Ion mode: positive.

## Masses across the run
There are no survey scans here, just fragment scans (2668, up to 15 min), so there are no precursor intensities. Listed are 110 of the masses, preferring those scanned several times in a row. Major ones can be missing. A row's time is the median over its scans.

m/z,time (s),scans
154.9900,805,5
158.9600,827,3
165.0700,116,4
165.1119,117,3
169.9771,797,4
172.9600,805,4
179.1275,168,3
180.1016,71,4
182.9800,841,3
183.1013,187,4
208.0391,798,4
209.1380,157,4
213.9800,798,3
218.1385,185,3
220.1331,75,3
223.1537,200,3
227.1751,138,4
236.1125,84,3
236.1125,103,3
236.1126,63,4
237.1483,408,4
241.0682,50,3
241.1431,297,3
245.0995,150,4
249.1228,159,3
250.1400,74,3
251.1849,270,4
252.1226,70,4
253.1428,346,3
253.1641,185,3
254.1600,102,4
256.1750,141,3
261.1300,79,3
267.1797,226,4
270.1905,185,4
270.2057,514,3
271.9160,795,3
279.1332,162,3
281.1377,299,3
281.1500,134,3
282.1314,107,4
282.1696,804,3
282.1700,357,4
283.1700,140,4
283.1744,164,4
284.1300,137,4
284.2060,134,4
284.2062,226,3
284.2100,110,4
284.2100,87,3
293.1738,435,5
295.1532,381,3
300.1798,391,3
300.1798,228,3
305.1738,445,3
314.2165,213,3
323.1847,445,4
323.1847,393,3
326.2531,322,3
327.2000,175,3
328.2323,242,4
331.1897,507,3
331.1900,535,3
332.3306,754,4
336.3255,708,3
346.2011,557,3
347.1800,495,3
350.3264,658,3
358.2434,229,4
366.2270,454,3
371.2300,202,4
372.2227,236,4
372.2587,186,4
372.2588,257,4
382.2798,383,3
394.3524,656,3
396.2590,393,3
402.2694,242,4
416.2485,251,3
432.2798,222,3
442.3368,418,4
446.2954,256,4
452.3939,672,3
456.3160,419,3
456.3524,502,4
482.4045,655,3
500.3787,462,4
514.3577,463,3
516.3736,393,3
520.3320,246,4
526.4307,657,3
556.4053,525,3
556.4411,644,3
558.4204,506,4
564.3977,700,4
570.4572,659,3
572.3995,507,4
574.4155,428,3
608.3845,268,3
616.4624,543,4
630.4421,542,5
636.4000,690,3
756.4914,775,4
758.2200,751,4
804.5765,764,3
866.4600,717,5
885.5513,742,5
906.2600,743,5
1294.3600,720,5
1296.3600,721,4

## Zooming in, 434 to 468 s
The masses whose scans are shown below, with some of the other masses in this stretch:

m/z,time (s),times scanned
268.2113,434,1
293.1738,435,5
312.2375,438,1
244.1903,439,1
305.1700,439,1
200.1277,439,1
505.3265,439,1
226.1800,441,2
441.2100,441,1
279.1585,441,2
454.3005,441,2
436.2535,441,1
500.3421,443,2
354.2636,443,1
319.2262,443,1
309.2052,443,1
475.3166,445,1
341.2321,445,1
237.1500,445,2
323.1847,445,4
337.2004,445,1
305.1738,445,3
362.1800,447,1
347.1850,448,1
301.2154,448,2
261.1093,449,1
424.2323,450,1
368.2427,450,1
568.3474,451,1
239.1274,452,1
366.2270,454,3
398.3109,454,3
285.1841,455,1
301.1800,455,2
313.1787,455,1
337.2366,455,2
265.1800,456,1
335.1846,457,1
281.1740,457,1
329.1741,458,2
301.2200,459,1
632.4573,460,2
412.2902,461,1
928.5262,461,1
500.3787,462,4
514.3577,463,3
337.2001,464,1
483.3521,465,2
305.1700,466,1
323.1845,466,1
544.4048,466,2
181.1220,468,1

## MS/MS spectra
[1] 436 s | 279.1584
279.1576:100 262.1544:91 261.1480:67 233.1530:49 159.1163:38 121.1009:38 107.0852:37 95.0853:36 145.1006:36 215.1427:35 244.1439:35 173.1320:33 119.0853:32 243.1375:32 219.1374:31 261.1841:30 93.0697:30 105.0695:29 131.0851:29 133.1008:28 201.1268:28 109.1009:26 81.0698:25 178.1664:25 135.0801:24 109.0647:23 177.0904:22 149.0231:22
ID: Ion C16H23O4+, likely [M+H]+ of C16H22O4; structure open.
Peak formulas, by exact mass: 279.1576 C16H23O4+ (precursor); 261.1480 C16H21O3+; 243.1375 C16H19O2+; 233.1530 C15H21O2+; 219.1374 C14H19O2+; 215.1427 C15H19O+; 201.1268 C14H17O+; 177.0904 C11H13O2+; 173.1320 C13H17+; 159.1163 C12H15+; 149.0231 C8H5O3+; 135.0801 C9H11O+; 131.0851 C10H11+; 119.0853 C9H11+; 109.1009 C8H13+; 109.0647 C7H9O+; 107.0852 C8H11+; 105.0695 C8H9+; 95.0853 C7H11+; 93.0697 C7H9+; 81.0698 C6H9+

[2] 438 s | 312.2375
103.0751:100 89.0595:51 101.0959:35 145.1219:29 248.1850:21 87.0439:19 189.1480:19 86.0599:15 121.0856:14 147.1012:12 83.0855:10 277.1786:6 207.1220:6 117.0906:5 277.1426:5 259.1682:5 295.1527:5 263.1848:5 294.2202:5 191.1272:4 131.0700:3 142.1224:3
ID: Composition C14H34NO6+; not identified further.
Peak formulas, by exact mass: 263.1848 C13H27O5+; 248.1850 C12H26NO4+; 147.1012 C7H15O3+; 145.1219 C8H17O2+; 117.0906 C6H13O2+; 103.0751 C5H11O2+; 101.0959 C6H13O+; 89.0595 C4H9O2+; 87.0439 C4H7O2+; 83.0855 C6H11+

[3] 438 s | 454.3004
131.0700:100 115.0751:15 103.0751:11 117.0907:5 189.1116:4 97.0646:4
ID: Best ion formula, uncertain: C21H44NO9+.
Peak formulas, by exact mass: 189.1116 C9H17O4+; 131.0700 C6H11O3+; 117.0907 C6H13O2+; 115.0751 C6H11O2+; 103.0751 C5H11O2+

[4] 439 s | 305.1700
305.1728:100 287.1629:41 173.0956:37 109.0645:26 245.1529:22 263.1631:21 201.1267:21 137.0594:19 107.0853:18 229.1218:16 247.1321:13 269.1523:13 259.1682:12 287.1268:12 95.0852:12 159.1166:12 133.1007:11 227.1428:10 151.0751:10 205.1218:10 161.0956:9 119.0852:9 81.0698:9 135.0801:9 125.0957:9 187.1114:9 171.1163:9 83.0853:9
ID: Likely calcium adduct ion: CaC13H31NO2S+.

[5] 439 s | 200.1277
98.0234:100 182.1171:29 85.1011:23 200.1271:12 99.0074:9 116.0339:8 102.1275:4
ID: Composition C10H18NO3+; not identified further. Likely class: Fatty Acyls.
Peak formulas, by exact mass: 200.1271 C10H18NO3+ (precursor); 182.1171 C10H16NO2+; 116.0339 C4H6NO3+; 99.0074 C4H3O3+; 98.0234 C4H4NO2+; 85.1011 C6H13+

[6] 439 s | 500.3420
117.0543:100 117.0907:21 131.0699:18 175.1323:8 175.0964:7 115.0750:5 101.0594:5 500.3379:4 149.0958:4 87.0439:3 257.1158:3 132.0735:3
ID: Ion C23H50NO10+, likely [M+NH4]+ of C23H46O10; structure open.
Candidates for C23H46O10 [M+NH4]+, with the chance of each: CC(O)COC(C)COC(C)COC(C)COC(C)COC(C)COC(C)COCC(=O)O (in silico), p=0.07; CC(CO)OCC(C)OCC(C)OCC(C)OCC(C)OCC(C)OCC(C)OCC(=O)O (in silico), p=0.04; not listed, p=0.89
Peak formulas, by exact mass: 500.3379 C23H50NO10+ (precursor); 175.1323 C9H19O3+; 175.0964 C8H15O4+; 149.0958 C10H13O+; 131.0699 C6H11O3+; 117.0907 C6H13O2+; 117.0543 C5H9O3+; 115.0750 C6H11O2+; 101.0594 C5H9O2+

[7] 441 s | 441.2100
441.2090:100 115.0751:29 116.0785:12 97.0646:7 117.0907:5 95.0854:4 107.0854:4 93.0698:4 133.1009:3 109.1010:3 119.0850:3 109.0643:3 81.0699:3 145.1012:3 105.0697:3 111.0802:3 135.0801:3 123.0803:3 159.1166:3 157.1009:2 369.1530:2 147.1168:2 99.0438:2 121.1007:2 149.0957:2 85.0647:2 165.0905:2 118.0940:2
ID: [M+Na]+ of C20H34O9; best candidate, uncertain: (AA-BD)2 linear, O=C(O)CCCCC(=O)OCCCCOC(=O)CCCCC(=O)OCCCCO. This ion alone may not settle the call.
Peak formulas, by exact mass: 441.2090 C20H34NaO9+ (precursor); 165.0905 C10H13O2+; 159.1166 C12H15+; 157.1009 C12H13+; 149.0957 C10H13O+; 147.1168 C11H15+; 135.0801 C9H11O+; 123.0803 C8H11O+; 119.0850 C9H11+; 117.0907 C6H13O2+; 115.0751 C6H11O2+; 111.0802 C7H11O+; 109.1010 C8H13+; 109.0643 C7H9O+; 107.0854 C8H11+; 105.0697 C8H9+; 99.0438 C5H7O2+; 97.0646 C6H9O+; 95.0854 C7H11+; 93.0698 C7H9+; 85.0647 C5H9O+; 81.0699 C6H9+

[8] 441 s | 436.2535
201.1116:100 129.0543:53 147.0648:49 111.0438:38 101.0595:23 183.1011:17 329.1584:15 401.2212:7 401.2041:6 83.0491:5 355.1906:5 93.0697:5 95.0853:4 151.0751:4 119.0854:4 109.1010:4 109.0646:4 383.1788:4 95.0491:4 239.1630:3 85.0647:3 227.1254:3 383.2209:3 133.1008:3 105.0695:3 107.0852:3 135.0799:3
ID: Appears at about the same time as scan 7, and the two masses fit one molecule, C20H34O9, as [M+Na]+ there and [M+NH4]+ here. Likely (AA-BD)2 linear, O=C(O)CCCCC(=O)OCCCCOC(=O)CCCCC(=O)OCCCCO (C20H34O9, [M+NH4]+). Likely class: Hydroxy acids and derivatives.
Candidates for C20H34O9 [M+NH4]+, with the chance of each: (AA-BD)2 linear, O=C(O)CCCCC(=O)OCCCCOC(=O)CCCCC(=O)OCCCCO, p=0.80; not listed, p=0.20
Peak formulas, by exact mass: 201.1116 C10H17O4+; 183.1011 C10H15O3+; 151.0751 C9H11O2+; 147.0648 C6H11O4+; 129.0543 C6H9O3+; 111.0438 C6H7O2+; 101.0595 C5H9O2+; 95.0853 C7H11+; 93.0697 C7H9+; 83.0491 C5H7O+

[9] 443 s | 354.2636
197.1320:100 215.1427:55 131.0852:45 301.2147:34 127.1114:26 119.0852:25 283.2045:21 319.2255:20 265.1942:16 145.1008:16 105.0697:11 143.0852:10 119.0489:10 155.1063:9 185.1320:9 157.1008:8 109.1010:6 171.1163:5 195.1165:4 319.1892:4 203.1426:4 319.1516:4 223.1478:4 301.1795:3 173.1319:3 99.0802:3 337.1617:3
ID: Best ion formula, uncertain: C20H36NO4+.
Peak formulas, by exact mass: 319.2255 C20H31O3+; 301.2147 C20H29O2+; 283.2045 C20H27O+; 265.1942 C20H25+; 185.1320 C14H17+; 171.1163 C13H15+; 157.1008 C12H13+; 155.1063 C9H15O2+; 143.0852 C11H11+; 131.0852 C10H11+; 127.1114 C8H15O+; 119.0852 C9H11+; 119.0489 C8H7O+; 109.1010 C8H13+; 105.0697 C8H9+

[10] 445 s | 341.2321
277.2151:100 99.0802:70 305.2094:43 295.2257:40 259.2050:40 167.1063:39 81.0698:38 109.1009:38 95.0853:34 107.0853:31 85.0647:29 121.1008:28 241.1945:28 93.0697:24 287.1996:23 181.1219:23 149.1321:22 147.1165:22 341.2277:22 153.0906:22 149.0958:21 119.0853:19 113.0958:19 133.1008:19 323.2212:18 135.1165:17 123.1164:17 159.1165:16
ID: Composition C19H33O5+; not identified further.
Peak formulas, by exact mass: 341.2277 C19H33O5+ (precursor); 323.2212 C19H31O4+; 305.2094 C19H29O3+; 295.2257 C18H31O3+; 287.1996 C19H27O2+; 277.2151 C18H29O2+; 259.2050 C18H27O+; 241.1945 C18H25+; 181.1219 C11H17O2+; 167.1063 C10H15O2+; 159.1165 C12H15+; 153.0906 C9H13O2+; 149.1321 C11H17+; 149.0958 C10H13O+; 147.1165 C11H15+; 135.1165 C10H15+; 123.1164 C9H15+; 119.0853 C9H11+; 113.0958 C7H13O+; 109.1009 C8H13+; 107.0853 C8H11+; 99.0802 C6H11O+; 95.0853 C7H11+; 93.0697 C7H9+; 85.0647 C5H9O+; 81.0698 C6H9+

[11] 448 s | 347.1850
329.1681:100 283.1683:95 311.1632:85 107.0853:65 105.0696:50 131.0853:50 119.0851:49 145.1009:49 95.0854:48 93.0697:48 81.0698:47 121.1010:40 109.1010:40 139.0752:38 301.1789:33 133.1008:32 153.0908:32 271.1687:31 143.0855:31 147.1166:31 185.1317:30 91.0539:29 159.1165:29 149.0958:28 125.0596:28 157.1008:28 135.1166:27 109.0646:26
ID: Neutral losses: 2 H2O to 311.1632, CH2O2 to 301.1789, CH2O2 + H2O to 283.1683, C6H10O5 to 185.1317. Low-mass fragments fit 159.1165 C12H15+, 157.1008 C12H13+, 153.0908 C9H13O2+, 149.0958 C10H13O+, 147.1166 C11H15+, 143.0855 C11H11+, 139.0752 C8H11O2+, 135.1166 C10H15+, 131.0853 C10H11+, 125.0596 C7H9O2+, 119.0851 C9H11+, 109.1010 C8H13+, 109.0646 C7H9O+, 107.0853 C8H11+, 105.0696 C8H9+, 95.0854 C7H11+, 93.0697 C7H9+, 91.0539 C7H7+, 81.0698 C6H9+. Often a marker: 91.0539 (benzyl or tropylium); isomers are possible. Formula: undetermined. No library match.

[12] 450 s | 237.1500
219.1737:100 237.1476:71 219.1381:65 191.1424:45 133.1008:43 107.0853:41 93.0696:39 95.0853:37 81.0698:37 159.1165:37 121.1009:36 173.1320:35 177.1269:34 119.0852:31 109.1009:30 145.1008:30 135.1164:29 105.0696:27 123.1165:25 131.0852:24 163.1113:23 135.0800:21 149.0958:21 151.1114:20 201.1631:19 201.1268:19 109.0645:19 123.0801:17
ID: Neutral losses: H2O to 219.1381. Low-mass fragments fit 173.1320 C13H17+, 163.1113 C11H15O+, 159.1165 C12H15+, 151.1114 C10H15O+, 149.0958 C10H13O+, 135.1164 C10H15+, 135.0800 C9H11O+, 131.0852 C10H11+, 123.1165 C9H15+, 123.0801 C8H11O+, 119.0852 C9H11+, 109.1009 C8H13+, 109.0645 C7H9O+, 107.0853 C8H11+, 105.0696 C8H9+, 95.0853 C7H11+, 93.0696 C7H9+, 81.0698 C6H9+. Formula: undetermined. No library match.

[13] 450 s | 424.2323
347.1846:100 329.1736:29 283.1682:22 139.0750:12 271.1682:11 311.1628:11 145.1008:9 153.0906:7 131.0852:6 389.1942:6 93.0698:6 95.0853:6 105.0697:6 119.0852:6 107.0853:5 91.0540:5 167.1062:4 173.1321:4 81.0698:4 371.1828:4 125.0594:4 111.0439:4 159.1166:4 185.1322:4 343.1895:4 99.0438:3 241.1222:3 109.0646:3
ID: Ion C22H34NO7+, likely [M+NH4]+ of C22H30O7; structure open.
Peak formulas, by exact mass: 389.1942 C22H29O6+; 347.1846 C20H27O5+; 329.1736 C20H25O4+; 311.1628 C20H23O3+; 283.1682 C19H23O2+; 271.1682 C18H23O2+; 173.1321 C13H17+; 167.1062 C10H15O2+; 153.0906 C9H13O2+; 139.0750 C8H11O2+; 131.0852 C10H11+; 119.0852 C9H11+; 107.0853 C8H11+; 105.0697 C8H9+; 95.0853 C7H11+; 93.0698 C7H9+; 91.0540 C7H7+

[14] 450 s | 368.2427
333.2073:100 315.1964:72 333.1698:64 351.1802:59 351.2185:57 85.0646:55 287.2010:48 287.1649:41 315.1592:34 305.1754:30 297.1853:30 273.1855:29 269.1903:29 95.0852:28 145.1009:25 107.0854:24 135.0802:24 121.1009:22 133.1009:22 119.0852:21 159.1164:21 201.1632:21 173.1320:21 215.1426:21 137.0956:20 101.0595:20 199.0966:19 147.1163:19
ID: Ion C20H34NO5+, likely [M+NH4]+ of C20H30O5; structure open.
Peak formulas, by exact mass: 297.1853 C20H25O2+; 287.2010 C19H27O2+; 269.1903 C19H25O+; 201.1632 C15H21+; 199.0966 C10H15O4+; 173.1320 C13H17+; 159.1164 C12H15+; 147.1163 C11H15+; 137.0956 C9H13O+; 135.0802 C9H11O+; 119.0852 C9H11+; 107.0854 C8H11+; 101.0595 C5H9O2+; 95.0852 C7H11+; 85.0646 C5H9O+

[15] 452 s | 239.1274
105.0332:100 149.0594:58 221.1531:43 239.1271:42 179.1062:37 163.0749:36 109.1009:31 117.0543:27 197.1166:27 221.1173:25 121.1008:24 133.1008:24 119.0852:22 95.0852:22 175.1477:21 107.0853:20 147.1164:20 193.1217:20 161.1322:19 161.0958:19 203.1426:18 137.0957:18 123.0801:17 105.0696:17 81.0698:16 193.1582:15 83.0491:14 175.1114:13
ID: Ion C13H19O4+, likely [M+H]+ of C13H18O4; structure open.
Peak formulas, by exact mass: 239.1271 C13H19O4+ (precursor); 221.1173 C13H17O3+; 197.1166 C11H17O3+; 193.1217 C12H17O2+; 179.1062 C11H15O2+; 175.1114 C12H15O+; 163.0749 C10H11O2+; 161.1322 C12H17+; 161.0958 C11H13O+; 149.0594 C9H9O2+; 147.1164 C11H15+; 137.0957 C9H13O+; 123.0801 C8H11O+; 119.0852 C9H11+; 117.0543 C5H9O3+; 109.1009 C8H13+; 107.0853 C8H11+; 105.0696 C8H9+; 105.0332 C7H5O+; 95.0852 C7H11+; 83.0491 C5H7O+; 81.0698 C6H9+

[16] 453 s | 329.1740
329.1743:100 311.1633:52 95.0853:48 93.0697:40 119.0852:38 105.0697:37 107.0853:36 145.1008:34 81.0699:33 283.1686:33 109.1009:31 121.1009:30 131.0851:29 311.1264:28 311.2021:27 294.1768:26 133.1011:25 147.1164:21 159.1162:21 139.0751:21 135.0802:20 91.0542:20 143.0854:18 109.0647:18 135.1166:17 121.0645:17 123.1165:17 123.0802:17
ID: Composition C20H25O4+; not identified further. Possibly formed in the source.
Peak formulas, by exact mass: 329.1743 C20H25O4+ (precursor); 311.1633 C20H23O3+; 283.1686 C19H23O2+; 159.1162 C12H15+; 147.1164 C11H15+; 143.0854 C11H11+; 139.0751 C8H11O2+; 135.1166 C10H15+; 135.0802 C9H11O+; 131.0851 C10H11+; 123.1165 C9H15+; 123.0802 C8H11O+; 121.0645 C8H9O+; 119.0852 C9H11+; 109.1009 C8H13+; 109.0647 C7H9O+; 107.0853 C8H11+; 105.0697 C8H9+; 95.0853 C7H11+; 93.0697 C7H9+; 91.0542 C7H7+; 81.0699 C6H9+

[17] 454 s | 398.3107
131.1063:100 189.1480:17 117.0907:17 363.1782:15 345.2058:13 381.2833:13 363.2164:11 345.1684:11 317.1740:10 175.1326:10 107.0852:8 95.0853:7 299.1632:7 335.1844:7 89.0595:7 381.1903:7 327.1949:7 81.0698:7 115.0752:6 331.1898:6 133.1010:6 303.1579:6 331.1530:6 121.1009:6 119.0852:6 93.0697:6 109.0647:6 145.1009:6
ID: Ion C19H44NO7+, likely [M+NH4]+ of C19H40O7; structure open. Likely class: Organooxygen compounds.
Candidates for C19H40O7 [M+NH4]+, with the chance of each: COCC(C)OCC(C)OCC(C)OCC(C)OCC(C)OCC(C)O, p=0.10; COCCCOCCCOCCCOCCCOCCCOCCCO, p=0.05; COC(C)COC(C)COC(C)COC(C)COC(C)COC(C)CO, p=0.03; not listed, p=0.82
Peak formulas, by exact mass: 381.2833 C19H41O7+; 189.1480 C10H21O3+; 175.1326 C9H19O3+; 131.1063 C7H15O2+; 119.0852 C9H11+; 117.0907 C6H13O2+; 115.0752 C6H11O2+; 109.0647 C7H9O+; 107.0852 C8H11+; 95.0853 C7H11+; 93.0697 C7H9+; 89.0595 C4H9O2+; 81.0698 C6H9+

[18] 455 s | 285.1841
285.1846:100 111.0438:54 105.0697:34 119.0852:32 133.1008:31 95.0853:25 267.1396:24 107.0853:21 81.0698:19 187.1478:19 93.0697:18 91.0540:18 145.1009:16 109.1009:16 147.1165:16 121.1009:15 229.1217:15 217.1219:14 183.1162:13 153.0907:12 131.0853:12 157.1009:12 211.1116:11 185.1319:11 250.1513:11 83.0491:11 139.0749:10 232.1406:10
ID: Composition C19H25O2+; not identified further.
Peak formulas, by exact mass: 285.1846 C19H25O2+ (precursor); 229.1217 C15H17O2+; 217.1219 C14H17O2+; 211.1116 C15H15O+; 187.1478 C14H19+; 185.1319 C14H17+; 183.1162 C14H15+; 157.1009 C12H13+; 153.0907 C9H13O2+; 147.1165 C11H15+; 139.0749 C8H11O2+; 131.0853 C10H11+; 119.0852 C9H11+; 111.0438 C6H7O2+; 109.1009 C8H13+; 107.0853 C8H11+; 105.0697 C8H9+; 95.0853 C7H11+; 93.0697 C7H9+; 91.0540 C7H7+; 83.0491 C5H7O+; 81.0698 C6H9+

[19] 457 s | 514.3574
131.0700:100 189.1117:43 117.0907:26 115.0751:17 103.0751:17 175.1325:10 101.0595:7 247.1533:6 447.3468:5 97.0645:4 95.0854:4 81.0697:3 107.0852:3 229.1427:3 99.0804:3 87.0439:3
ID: Ion C24H52NO10+, likely [M+NH4]+ of C24H48O10; structure open.
Candidates for C24H48O10 [M+NH4]+, with the chance of each: CC(O)COC(C)COC(C)COC(C)COC(C)COC(C)COC(C)COC(C)C(=O)O (in silico), p=0.12; CC(O)COC(C)COC(C)COC(C)C(=O)OC(C)COC(C)COC(C)COC(C)CO, p=0.07; CC(O)COC(C)COC(C)COC(C)COC(C)COC(C)COC(C)COCCC(=O)O, p=0.05; not listed, p=0.76
Peak formulas, by exact mass: 247.1533 C12H23O5+; 189.1117 C9H17O4+; 175.1325 C9H19O3+; 131.0700 C6H11O3+; 117.0907 C6H13O2+; 115.0751 C6H11O2+; 103.0751 C5H11O2+; 101.0595 C5H9O2+; 97.0645 C6H9O+

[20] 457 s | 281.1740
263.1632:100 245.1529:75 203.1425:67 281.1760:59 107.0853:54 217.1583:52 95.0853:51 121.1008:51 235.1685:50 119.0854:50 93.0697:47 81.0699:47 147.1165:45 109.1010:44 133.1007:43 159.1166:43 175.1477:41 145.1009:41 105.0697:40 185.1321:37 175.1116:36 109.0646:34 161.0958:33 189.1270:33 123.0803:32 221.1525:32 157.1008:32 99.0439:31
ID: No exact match. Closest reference: 6,7-bis(hydroxymethyl)-4,9a-dimethyl-2,7,8,9-tetrahydro-1H-benzo[7]annulen-3-one, CC1=C2C=C(CO)C(CO)CCC2(C)CCC1=O ([M+H]+ 251.1642), shifted by +30.0106 (+CH2O). That gives C16H24O4 ([M+H]+). The scaffold is a hypothesis.
Peak formulas, by exact mass: 281.1760 C16H25O4+ (precursor); 263.1632 C16H23O3+; 245.1529 C16H21O2+; 235.1685 C15H23O2+; 221.1525 C14H21O2+; 217.1583 C15H21O+; 203.1425 C14H19O+; 189.1270 C13H17O+; 185.1321 C14H17+; 175.1477 C13H19+; 175.1116 C12H15O+; 161.0958 C11H13O+; 159.1166 C12H15+; 147.1165 C11H15+; 123.0803 C8H11O+; 119.0854 C9H11+; 109.1010 C8H13+; 109.0646 C7H9O+; 107.0853 C8H11+; 105.0697 C8H9+; 95.0853 C7H11+; 93.0697 C7H9+; 81.0699 C6H9+

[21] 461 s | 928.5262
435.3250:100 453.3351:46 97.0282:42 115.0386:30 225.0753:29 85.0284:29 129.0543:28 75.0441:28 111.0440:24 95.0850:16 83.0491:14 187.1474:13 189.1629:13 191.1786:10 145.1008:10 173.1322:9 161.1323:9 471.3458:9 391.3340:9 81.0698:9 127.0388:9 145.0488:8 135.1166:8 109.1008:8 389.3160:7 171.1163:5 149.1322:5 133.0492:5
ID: Ion C47H78NO17+, likely [M+NH4]+ of C47H74O17; structure open.
Peak formulas, by exact mass: 471.3458 C30H47O4+; 453.3351 C30H45O3+; 435.3250 C30H43O2+; 391.3340 C29H43+; 225.0753 C11H13O5+; 191.1786 C14H23+; 189.1629 C14H21+; 187.1474 C14H19+; 173.1322 C13H17+; 171.1163 C13H15+; 161.1323 C12H17+; 149.1322 C11H17+; 145.0488 C6H9O4+; 135.1166 C10H15+; 133.0492 C5H9O4+; 129.0543 C6H9O3+; 127.0388 C6H7O3+; 115.0386 C5H7O3+; 111.0440 C6H7O2+; 109.1008 C8H13+; 97.0282 C5H5O2+; 95.0850 C7H11+; 85.0284 C4H5O2+; 83.0491 C5H7O+; 81.0698 C6H9+; 75.0441 C3H7O2+

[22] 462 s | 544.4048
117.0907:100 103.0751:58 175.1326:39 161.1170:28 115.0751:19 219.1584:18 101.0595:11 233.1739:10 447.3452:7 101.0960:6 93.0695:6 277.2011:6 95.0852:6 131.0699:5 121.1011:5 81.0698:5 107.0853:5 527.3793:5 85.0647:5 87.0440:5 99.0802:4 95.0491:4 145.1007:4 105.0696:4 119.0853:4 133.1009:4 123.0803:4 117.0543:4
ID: Ion C26H58NO10+, likely [M+NH4]+ of C26H54O10; structure open.
Candidates for C26H54O10 [M+NH4]+, with the chance of each: CC(O)COC(C)COC(C)COC(C)COC(C)COC(C)COC(C)COC(C)COCCO (in silico), p=0.15; CCOCC(O)COC(C)COC(C)COC(C)COC(C)COC(C)COC(C)COC(C)CO, p=0.05; CC(CO)OCC(C)OCC(C)OCC(C)OCC(C)OCC(C)OCC(C)OCC(C)OCCO (in silico), p=0.05; not listed, p=0.75
Peak formulas, by exact mass: 527.3793 C26H55O10+; 277.2011 C14H29O5+; 233.1739 C12H25O4+; 219.1584 C11H23O4+; 175.1326 C9H19O3+; 161.1170 C8H17O3+; 131.0699 C6H11O3+; 119.0853 C9H11+; 117.0907 C6H13O2+; 115.0751 C6H11O2+; 107.0853 C8H11+; 105.0696 C8H9+; 103.0751 C5H11O2+; 101.0960 C6H13O+; 101.0595 C5H9O2+; 99.0802 C6H11O+; 95.0852 C7H11+; 95.0491 C6H7O+; 93.0695 C7H9+; 87.0440 C4H7O2+; 85.0647 C5H9O+; 81.0698 C6H9+

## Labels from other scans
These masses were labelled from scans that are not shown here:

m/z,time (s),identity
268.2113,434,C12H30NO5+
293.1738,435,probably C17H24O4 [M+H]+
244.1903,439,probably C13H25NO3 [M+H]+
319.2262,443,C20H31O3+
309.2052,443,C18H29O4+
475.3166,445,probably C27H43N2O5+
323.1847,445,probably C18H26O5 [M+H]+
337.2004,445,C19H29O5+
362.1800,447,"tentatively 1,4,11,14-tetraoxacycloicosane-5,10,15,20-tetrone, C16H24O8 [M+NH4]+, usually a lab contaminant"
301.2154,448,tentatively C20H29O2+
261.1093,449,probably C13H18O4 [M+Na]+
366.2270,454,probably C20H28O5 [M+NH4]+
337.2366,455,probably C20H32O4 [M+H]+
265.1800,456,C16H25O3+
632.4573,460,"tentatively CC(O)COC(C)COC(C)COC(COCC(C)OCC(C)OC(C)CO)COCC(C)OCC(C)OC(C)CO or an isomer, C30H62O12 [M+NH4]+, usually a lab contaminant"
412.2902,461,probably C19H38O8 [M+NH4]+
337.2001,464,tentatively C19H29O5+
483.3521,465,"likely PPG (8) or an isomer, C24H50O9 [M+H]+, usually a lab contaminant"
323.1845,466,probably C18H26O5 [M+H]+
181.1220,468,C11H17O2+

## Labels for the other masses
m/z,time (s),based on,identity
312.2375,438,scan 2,C14H34NO6+
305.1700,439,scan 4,probably a calcium adduct ion
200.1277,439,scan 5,C10H18NO3+
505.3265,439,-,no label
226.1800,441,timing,probably [M+H-H2O]+ of the molecule that gives 244.1903 (C13H25NO3)
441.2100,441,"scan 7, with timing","probably [M+Na]+ of the molecule that gives 436.2535 (likely (AA-BD)2 linear), usually a lab contaminant"
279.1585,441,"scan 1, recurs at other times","probably C16H22O4 [M+H]+ (perhaps background, or a peak's tail)"
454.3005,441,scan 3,tentatively C21H44NO9+
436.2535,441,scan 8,"likely (AA-BD)2 linear, C20H34O9 [M+NH4]+, usually a lab contaminant"
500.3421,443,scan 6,probably C23H46O10 [M+NH4]+
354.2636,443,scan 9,tentatively C20H36NO4+
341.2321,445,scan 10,C19H33O5+
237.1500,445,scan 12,no label
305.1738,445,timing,probably [M+H-H2O]+ of the molecule that gives 323.1847 (C18H26O5)
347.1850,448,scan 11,no label
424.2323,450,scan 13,probably C22H30O7 [M+NH4]+
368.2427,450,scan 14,probably C20H30O5 [M+NH4]+
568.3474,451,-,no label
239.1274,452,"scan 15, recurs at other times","probably C13H18O4 [M+H]+ (perhaps background, or a peak's tail)"
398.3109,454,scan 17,probably C19H40O7 [M+NH4]+
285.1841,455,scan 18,C19H25O2+
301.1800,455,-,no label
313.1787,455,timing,probably [M+H-2H2O]+ of the molecule that gives 366.2270 (C20H28O5)
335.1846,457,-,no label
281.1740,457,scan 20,probably C16H24O4 [M+H]+
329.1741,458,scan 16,C20H25O4+
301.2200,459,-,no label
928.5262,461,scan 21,probably C47H74O17 [M+NH4]+
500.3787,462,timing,"probably [M+NH4]+ of the molecule that gives 483.3521 (likely PPG (8) or an isomer), usually a lab contaminant"
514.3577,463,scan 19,probably C24H48O10 [M+NH4]+
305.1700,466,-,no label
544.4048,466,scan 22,probably C26H54O10 [M+NH4]+

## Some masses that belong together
- At 439 s, 2 masses probably come from one molecule, C13H25NO3: 244.1903 [M+H]+ and 226.1800 [M+H-H2O]+.
- At 441 s, 2 masses probably come from one molecule, likely (AA-BD)2 linear (C20H34O9), usually a lab contaminant: 436.2535 [M+NH4]+ and 441.2100 [M+Na]+.
- At 445 s, 2 masses probably come from one molecule, C18H26O5: 323.1847 [M+H]+ and 305.1738 [M+H-H2O]+.
- At 454 s, 2 masses probably come from one molecule, C20H28O5: 366.2270 [M+NH4]+ and 313.1787 [M+H-2H2O]+.
- At 465 s, 2 masses probably come from one molecule, likely PPG (8) or an isomer (C24H50O9), usually a lab contaminant: 483.3521 [M+H]+ and 500.3787 [M+NH4]+.